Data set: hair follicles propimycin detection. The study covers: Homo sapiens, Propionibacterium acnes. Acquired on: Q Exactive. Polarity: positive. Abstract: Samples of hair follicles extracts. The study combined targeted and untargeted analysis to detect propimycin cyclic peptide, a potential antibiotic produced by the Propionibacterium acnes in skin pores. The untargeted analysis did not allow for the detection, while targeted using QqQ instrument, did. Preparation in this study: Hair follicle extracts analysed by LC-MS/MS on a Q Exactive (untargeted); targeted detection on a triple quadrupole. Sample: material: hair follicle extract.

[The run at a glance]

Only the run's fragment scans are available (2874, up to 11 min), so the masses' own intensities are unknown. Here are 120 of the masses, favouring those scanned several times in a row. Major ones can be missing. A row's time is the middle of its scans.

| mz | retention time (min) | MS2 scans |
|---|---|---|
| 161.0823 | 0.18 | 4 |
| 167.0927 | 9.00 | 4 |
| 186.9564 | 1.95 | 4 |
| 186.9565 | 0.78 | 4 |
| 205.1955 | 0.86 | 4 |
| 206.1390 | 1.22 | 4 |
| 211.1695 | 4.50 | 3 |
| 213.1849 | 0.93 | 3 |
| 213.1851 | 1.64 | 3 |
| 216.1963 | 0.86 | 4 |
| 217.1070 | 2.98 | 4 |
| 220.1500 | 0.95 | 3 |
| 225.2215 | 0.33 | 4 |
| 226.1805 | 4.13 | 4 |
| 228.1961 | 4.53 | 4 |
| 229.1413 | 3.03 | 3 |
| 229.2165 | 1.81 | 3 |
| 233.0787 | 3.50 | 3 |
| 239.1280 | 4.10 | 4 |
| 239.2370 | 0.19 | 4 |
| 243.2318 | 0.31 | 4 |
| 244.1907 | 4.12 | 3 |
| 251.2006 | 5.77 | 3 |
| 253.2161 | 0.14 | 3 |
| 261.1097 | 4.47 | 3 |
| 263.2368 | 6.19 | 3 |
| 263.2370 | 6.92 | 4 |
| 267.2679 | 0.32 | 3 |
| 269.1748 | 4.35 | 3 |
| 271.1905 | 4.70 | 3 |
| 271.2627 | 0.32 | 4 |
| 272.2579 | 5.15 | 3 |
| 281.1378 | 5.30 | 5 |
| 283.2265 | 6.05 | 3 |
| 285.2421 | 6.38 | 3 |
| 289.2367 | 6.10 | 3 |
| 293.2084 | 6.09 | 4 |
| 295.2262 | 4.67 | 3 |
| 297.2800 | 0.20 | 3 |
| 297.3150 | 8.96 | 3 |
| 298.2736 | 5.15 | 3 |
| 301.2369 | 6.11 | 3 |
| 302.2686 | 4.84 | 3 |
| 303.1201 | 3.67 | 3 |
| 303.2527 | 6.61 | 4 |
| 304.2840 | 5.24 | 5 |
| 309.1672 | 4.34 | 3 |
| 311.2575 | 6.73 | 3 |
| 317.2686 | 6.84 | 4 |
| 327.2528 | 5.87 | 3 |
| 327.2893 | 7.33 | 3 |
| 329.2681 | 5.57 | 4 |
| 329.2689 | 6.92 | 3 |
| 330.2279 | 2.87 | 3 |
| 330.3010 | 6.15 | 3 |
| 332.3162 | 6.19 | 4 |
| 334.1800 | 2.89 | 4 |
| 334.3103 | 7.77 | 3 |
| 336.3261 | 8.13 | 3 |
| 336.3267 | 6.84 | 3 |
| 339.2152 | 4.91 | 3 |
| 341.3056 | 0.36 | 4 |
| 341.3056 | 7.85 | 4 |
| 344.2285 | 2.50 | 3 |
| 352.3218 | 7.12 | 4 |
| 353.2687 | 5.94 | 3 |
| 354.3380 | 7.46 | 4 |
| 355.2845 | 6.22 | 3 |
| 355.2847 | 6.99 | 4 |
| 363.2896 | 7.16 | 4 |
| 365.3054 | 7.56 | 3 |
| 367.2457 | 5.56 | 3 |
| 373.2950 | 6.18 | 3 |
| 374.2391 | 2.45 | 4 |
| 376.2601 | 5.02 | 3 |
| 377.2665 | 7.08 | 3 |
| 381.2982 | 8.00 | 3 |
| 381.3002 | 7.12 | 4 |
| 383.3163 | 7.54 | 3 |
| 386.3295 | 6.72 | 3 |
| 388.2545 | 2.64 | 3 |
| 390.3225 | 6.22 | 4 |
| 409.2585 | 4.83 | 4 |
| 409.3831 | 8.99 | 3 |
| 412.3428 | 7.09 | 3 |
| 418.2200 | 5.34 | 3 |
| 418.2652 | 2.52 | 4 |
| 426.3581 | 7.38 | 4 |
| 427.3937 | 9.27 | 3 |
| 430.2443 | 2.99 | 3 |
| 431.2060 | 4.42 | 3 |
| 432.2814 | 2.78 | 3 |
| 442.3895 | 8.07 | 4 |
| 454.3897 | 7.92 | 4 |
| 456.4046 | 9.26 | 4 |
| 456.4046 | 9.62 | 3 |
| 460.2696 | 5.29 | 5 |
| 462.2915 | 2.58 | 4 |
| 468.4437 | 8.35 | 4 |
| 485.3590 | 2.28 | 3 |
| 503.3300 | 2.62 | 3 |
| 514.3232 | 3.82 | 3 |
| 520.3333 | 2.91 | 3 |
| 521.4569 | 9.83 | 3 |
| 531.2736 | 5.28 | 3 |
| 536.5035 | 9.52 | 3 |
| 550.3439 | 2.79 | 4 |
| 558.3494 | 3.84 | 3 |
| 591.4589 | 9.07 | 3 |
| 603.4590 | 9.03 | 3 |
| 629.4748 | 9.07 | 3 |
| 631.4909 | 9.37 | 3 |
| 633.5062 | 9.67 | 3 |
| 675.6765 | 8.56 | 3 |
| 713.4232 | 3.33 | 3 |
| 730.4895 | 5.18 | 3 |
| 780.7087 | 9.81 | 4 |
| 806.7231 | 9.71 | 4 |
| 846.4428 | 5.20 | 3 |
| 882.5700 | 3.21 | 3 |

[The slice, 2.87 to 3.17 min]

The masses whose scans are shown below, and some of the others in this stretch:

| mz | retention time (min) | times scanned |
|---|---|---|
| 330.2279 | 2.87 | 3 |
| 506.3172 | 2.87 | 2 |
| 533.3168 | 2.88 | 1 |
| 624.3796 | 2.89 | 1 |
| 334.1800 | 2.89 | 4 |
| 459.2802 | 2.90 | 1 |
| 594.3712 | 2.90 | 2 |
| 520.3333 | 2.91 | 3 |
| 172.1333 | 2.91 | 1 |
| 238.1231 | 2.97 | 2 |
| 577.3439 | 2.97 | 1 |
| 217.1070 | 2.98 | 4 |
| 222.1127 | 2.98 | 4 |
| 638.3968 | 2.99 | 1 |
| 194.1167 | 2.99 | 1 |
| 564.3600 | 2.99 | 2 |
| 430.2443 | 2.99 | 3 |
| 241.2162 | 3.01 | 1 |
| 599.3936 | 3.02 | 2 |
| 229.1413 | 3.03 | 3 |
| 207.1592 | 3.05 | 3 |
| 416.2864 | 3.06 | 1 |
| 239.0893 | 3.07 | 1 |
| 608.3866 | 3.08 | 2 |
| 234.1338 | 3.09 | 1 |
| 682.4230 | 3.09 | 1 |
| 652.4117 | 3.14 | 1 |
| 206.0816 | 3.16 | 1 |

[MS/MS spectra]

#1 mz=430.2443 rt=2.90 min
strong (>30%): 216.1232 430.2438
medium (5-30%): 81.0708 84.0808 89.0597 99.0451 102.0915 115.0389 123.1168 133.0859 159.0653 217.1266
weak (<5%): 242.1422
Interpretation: [M+H]+ of C21H35NO8, probably COC(=O)CCC(=O)OCCN1C(C)(C)CC(OC(=O)CCC(=O)OC)CC1(C)C. Likely class: Carboxylic acids and derivatives.
Possible structures for C21H35NO8 [M+H]+ (probability):
COC(=O)CCC(=O)OCCN1C(C)(C)CC(OC(=O)CCC(=O)OC)CC1(C)C: 0.78
other: 0.22
Annotated peaks:
81.0708 = C6H9+
84.0808 = C5H10N+ tetrahydropyridinium (piperidine type)
89.0597 = C4H9O2+ from *CCC(=O)OC
99.0451 = C5H7O2+
102.0915 = C5H12NO+
115.0389 = C5H7O3+ from *C(=O)CCC(=O)OC
133.0859 = C6H13O3+
159.0653 = C7H11O4+ from *CCOC(=O)CCC(=O)OC
216.1232 = C10H18NO4+
430.2438 = precursor

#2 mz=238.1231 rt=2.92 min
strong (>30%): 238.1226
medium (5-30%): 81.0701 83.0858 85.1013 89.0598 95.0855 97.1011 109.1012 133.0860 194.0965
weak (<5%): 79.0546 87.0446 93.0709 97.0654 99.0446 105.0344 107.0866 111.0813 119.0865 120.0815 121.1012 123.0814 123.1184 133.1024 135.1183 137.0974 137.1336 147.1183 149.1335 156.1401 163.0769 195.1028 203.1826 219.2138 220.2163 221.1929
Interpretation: Tentative composition C16H16NO+.

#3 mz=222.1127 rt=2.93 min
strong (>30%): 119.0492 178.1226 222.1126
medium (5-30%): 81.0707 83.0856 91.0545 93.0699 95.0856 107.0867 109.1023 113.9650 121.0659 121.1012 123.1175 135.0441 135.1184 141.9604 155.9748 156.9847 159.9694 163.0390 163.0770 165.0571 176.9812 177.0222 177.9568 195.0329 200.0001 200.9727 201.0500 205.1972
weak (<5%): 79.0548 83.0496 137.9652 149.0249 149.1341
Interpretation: Composition C12H16NO3+; not identified further.

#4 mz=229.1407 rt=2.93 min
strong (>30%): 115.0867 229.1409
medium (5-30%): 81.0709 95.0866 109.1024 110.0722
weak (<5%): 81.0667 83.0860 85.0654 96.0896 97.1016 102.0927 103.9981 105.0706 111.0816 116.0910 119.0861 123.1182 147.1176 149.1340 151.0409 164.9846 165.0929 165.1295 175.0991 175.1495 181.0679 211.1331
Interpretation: Tentative composition C10H22NaO4+. Another ion of the same compound would help confirm this.

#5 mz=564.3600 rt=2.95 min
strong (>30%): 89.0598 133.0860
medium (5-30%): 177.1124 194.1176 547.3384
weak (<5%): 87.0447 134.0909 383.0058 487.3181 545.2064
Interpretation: Tentative: dodecaethylene glycol (C24H50O13, [M+NH4]+), OCCOCCOCCOCCOCCOCCOCCOCCOCCOCCOCCOCCO, or a close isomer.
Annotated peaks:
87.0447 = C4H7O2+
89.0598 = C4H9O2+
133.0860 = C6H13O3+
177.1124 = C8H17O4+

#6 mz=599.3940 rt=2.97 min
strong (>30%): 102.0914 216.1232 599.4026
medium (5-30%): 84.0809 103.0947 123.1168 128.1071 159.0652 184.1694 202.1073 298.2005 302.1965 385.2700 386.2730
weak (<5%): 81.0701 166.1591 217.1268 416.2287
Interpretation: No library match. No confident formula. By mass alone: 128.1071 C7H14NO+, 84.0809 C5H10N+. Possible markers: 84.0809 (lysine or pipecolate immonium).

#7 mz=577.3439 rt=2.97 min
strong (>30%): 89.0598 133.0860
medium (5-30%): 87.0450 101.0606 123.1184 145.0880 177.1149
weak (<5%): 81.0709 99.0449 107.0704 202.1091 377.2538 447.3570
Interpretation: C25H53O14+; most likely C25H52O14 as [M+H]+. No structure assigned.
Annotated peaks:
87.0450 = C4H7O2+
89.0598 = C4H9O2+
101.0606 = C5H9O2+
133.0860 = C6H13O3+

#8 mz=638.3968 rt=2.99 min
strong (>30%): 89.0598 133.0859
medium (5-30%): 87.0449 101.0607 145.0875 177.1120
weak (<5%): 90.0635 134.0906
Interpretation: C27H60NO15+; most likely C27H56O15 as [M+NH4]+. No structure assigned.
Possible structures for C27H56O15 [M+NH4]+ (probability):
OCCOCCOCCOCCOCCOCCOCCOCCOCCOCCOCCOCOCCOCCO: 0.11
OCCOCCOCCOCCOCCOCCOCC(O)COCCOCCOCCOCCOCCOCCO (in silico): 0.10
other: 0.79
Annotated peaks:
87.0449 = C4H7O2+
89.0598 = C4H9O2+
101.0607 = C5H9O2+
133.0859 = C6H13O3+
177.1120 = C8H17O4+

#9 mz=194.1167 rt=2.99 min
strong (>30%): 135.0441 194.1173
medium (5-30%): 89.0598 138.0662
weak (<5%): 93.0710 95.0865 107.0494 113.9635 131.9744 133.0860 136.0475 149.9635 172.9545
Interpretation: Composition C11H16NO2+; not identified further.
Annotated peaks:
95.0865 = C7H11+
107.0494 = C7H7O+
135.0441 = C8H7O2+
194.1173 = precursor

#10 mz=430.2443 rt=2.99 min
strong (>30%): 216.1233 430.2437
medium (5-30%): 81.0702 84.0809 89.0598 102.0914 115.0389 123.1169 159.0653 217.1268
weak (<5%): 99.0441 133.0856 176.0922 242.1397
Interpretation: [M+H]+ of C21H35NO8, probably COC(=O)CCC(=O)OCCN1C(C)(C)CC(OC(=O)CCC(=O)OC)CC1(C)C. Likely class: Carboxylic acids and derivatives.
Possible structures for C21H35NO8 [M+H]+ (probability):
COC(=O)CCC(=O)OCCN1C(C)(C)CC(OC(=O)CCC(=O)OC)CC1(C)C: 0.78
other: 0.22
Annotated peaks:
81.0702 = C6H9+
84.0809 = C5H10N+ tetrahydropyridinium (piperidine type)
89.0598 = C4H9O2+ from *CCC(=O)OC
99.0441 = C5H7O2+
102.0914 = C5H12NO+
115.0389 = C5H7O3+ from *C(=O)CCC(=O)OC
159.0653 = C7H11O4+ from *CCOC(=O)CCC(=O)OC
216.1233 = C10H18NO4+
430.2437 = precursor

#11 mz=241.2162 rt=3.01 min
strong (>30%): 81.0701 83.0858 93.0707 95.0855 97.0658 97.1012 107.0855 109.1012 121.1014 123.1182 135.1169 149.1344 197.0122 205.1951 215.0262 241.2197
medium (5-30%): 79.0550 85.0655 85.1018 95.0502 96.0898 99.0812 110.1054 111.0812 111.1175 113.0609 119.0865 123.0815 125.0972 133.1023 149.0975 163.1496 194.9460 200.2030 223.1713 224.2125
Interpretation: Composition C15H29O2+; not identified further.
Annotated peaks:
79.0550 = C6H7+
81.0701 = C6H9+
83.0858 = C6H11+
85.0655 = C5H9O+
85.1018 = C6H13+
93.0707 = C7H9+
95.0855 = C7H11+
97.0658 = C6H9O+
97.1012 = C7H13+
99.0812 = C6H11O+
107.0855 = C8H11+
109.1012 = C8H13+
111.0812 = C7H11O+
111.1175 = C8H15+
119.0865 = C9H11+
123.0815 = C8H11O+
205.1951 = C15H25+

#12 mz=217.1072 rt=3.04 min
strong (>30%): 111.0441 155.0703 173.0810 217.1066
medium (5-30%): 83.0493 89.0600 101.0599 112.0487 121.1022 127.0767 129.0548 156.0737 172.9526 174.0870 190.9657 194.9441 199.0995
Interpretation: Tentatively Lactone G (AA-DEG), O=C1CCCCC(=O)OCCOCCO1 (C10H16O5, [M+H]+).
Possible structures for C10H16O5 [M+H]+ (probability):
Lactone G (AA-DEG), O=C1CCCCC(=O)OCCOCCO1: 0.62
other: 0.38
Annotated peaks:
83.0493 = C5H7O+
89.0600 = C4H9O2+
101.0599 = C5H9O2+
111.0441 = C6H7O2+
129.0548 = C6H9O3+
155.0703 = C8H11O3+
173.0810 = C8H13O4+
217.1066 = precursor

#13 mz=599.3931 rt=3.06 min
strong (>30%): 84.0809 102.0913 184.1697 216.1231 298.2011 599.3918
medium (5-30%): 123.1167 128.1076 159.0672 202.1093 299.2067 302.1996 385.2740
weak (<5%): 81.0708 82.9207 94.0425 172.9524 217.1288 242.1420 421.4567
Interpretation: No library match. No confident formula. By mass alone: 128.1076 C7H14NO+, 84.0809 C5H10N+. Possible markers: 84.0809 (lysine or pipecolate immonium).

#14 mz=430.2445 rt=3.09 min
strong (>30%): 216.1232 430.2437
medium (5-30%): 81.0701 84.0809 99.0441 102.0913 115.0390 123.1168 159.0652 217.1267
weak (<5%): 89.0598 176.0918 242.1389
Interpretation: [M+H]+ of C21H35NO8, probably COC(=O)CCC(=O)OCCN1C(C)(C)CC(OC(=O)CCC(=O)OC)CC1(C)C. Likely class: Carboxylic acids and derivatives.
Possible structures for C21H35NO8 [M+H]+ (probability):
COC(=O)CCC(=O)OCCN1C(C)(C)CC(OC(=O)CCC(=O)OC)CC1(C)C: 0.78
other: 0.22
Annotated peaks:
81.0701 = C6H9+
84.0809 = C5H10N+ tetrahydropyridinium (piperidine type)
99.0441 = C5H7O2+
102.0913 = C5H12NO+
115.0390 = C5H7O3+ from *C(=O)CCC(=O)OC
159.0652 = C7H11O4+ from *CCOC(=O)CCC(=O)OC
176.0918 = C7H14NO4+
216.1232 = C10H18NO4+
430.2437 = precursor

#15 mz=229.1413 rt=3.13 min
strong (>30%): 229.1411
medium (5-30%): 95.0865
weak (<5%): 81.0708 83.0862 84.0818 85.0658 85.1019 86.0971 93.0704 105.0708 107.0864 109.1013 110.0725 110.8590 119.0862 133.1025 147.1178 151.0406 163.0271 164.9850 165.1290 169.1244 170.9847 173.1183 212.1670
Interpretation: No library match. No confident formula. By mass alone: 173.1183 C9H17O3+, 86.0971 C5H12N+, 85.1019 C6H13+.

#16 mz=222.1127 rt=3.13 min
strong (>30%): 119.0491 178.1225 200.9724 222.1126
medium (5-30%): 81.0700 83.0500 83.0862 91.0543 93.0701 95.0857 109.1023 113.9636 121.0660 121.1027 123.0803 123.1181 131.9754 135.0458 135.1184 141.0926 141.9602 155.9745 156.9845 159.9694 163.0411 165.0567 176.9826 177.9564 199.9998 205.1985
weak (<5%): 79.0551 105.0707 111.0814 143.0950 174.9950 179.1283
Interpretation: Composition C12H16NO3+; not identified further.

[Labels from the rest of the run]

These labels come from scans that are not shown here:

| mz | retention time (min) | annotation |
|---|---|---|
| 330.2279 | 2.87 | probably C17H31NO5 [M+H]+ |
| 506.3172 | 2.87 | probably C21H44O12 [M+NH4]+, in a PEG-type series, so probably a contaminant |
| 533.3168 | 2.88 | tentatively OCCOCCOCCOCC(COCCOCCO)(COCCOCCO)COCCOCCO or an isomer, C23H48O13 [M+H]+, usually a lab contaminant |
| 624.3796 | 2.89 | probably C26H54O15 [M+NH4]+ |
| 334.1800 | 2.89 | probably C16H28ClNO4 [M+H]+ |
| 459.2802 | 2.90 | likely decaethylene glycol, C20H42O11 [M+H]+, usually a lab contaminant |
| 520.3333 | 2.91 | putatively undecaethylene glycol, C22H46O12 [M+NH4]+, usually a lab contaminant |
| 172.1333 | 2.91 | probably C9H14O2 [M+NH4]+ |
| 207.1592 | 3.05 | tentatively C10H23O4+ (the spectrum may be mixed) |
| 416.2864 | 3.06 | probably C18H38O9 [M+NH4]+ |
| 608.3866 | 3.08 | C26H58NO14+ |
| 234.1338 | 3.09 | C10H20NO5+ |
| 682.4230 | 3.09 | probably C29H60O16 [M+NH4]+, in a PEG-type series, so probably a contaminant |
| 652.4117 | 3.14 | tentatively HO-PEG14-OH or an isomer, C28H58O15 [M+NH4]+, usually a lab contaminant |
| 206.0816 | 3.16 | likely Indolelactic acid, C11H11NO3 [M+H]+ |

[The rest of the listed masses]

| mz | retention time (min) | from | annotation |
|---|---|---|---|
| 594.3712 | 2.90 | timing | probably [M+NH4]+ of the molecule that gives 577.3439 (C25H52O14), in a PEG-type series, so probably a contaminant |
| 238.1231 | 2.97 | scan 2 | tentatively C16H16NO+ |
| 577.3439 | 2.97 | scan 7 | probably C25H52O14 [M+H]+, in a PEG-type series, so probably a contaminant |
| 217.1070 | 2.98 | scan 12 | tentatively Lactone G (AA-DEG), C10H16O5 [M+H]+, usually a lab contaminant |
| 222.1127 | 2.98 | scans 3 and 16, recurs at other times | probably C12H16NO3+ (perhaps background, or a peak's tail) |
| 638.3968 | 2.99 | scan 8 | probably C27H56O15 [M+NH4]+, in a PEG-type series, so probably a contaminant |
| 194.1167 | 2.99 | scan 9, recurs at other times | C11H16NO2+ (perhaps background, or a peak's tail) |
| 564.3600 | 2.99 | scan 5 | tentatively dodecaethylene glycol or an isomer, C24H50O13 [M+NH4]+, usually a lab contaminant |
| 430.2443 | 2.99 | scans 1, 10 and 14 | likely COC(=O)CCC(=O)OCCN1C(C)(C)CC(OC(=O)CCC(=O)OC)CC1(C)C, C21H35NO8 [M+H]+, usually a lab contaminant |
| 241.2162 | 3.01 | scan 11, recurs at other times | C15H29O2+ (perhaps background, or a peak's tail) |
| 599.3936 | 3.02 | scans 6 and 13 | not assigned |
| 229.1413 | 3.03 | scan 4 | tentatively C10H22NaO4+ |
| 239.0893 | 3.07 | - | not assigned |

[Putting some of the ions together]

- At 2.97 min, 2 masses probably come from one molecule, C25H52O14, in a PEG-type series, so probably a contaminant: 577.3439 [M+H]+ and 594.3712 [M+NH4]+.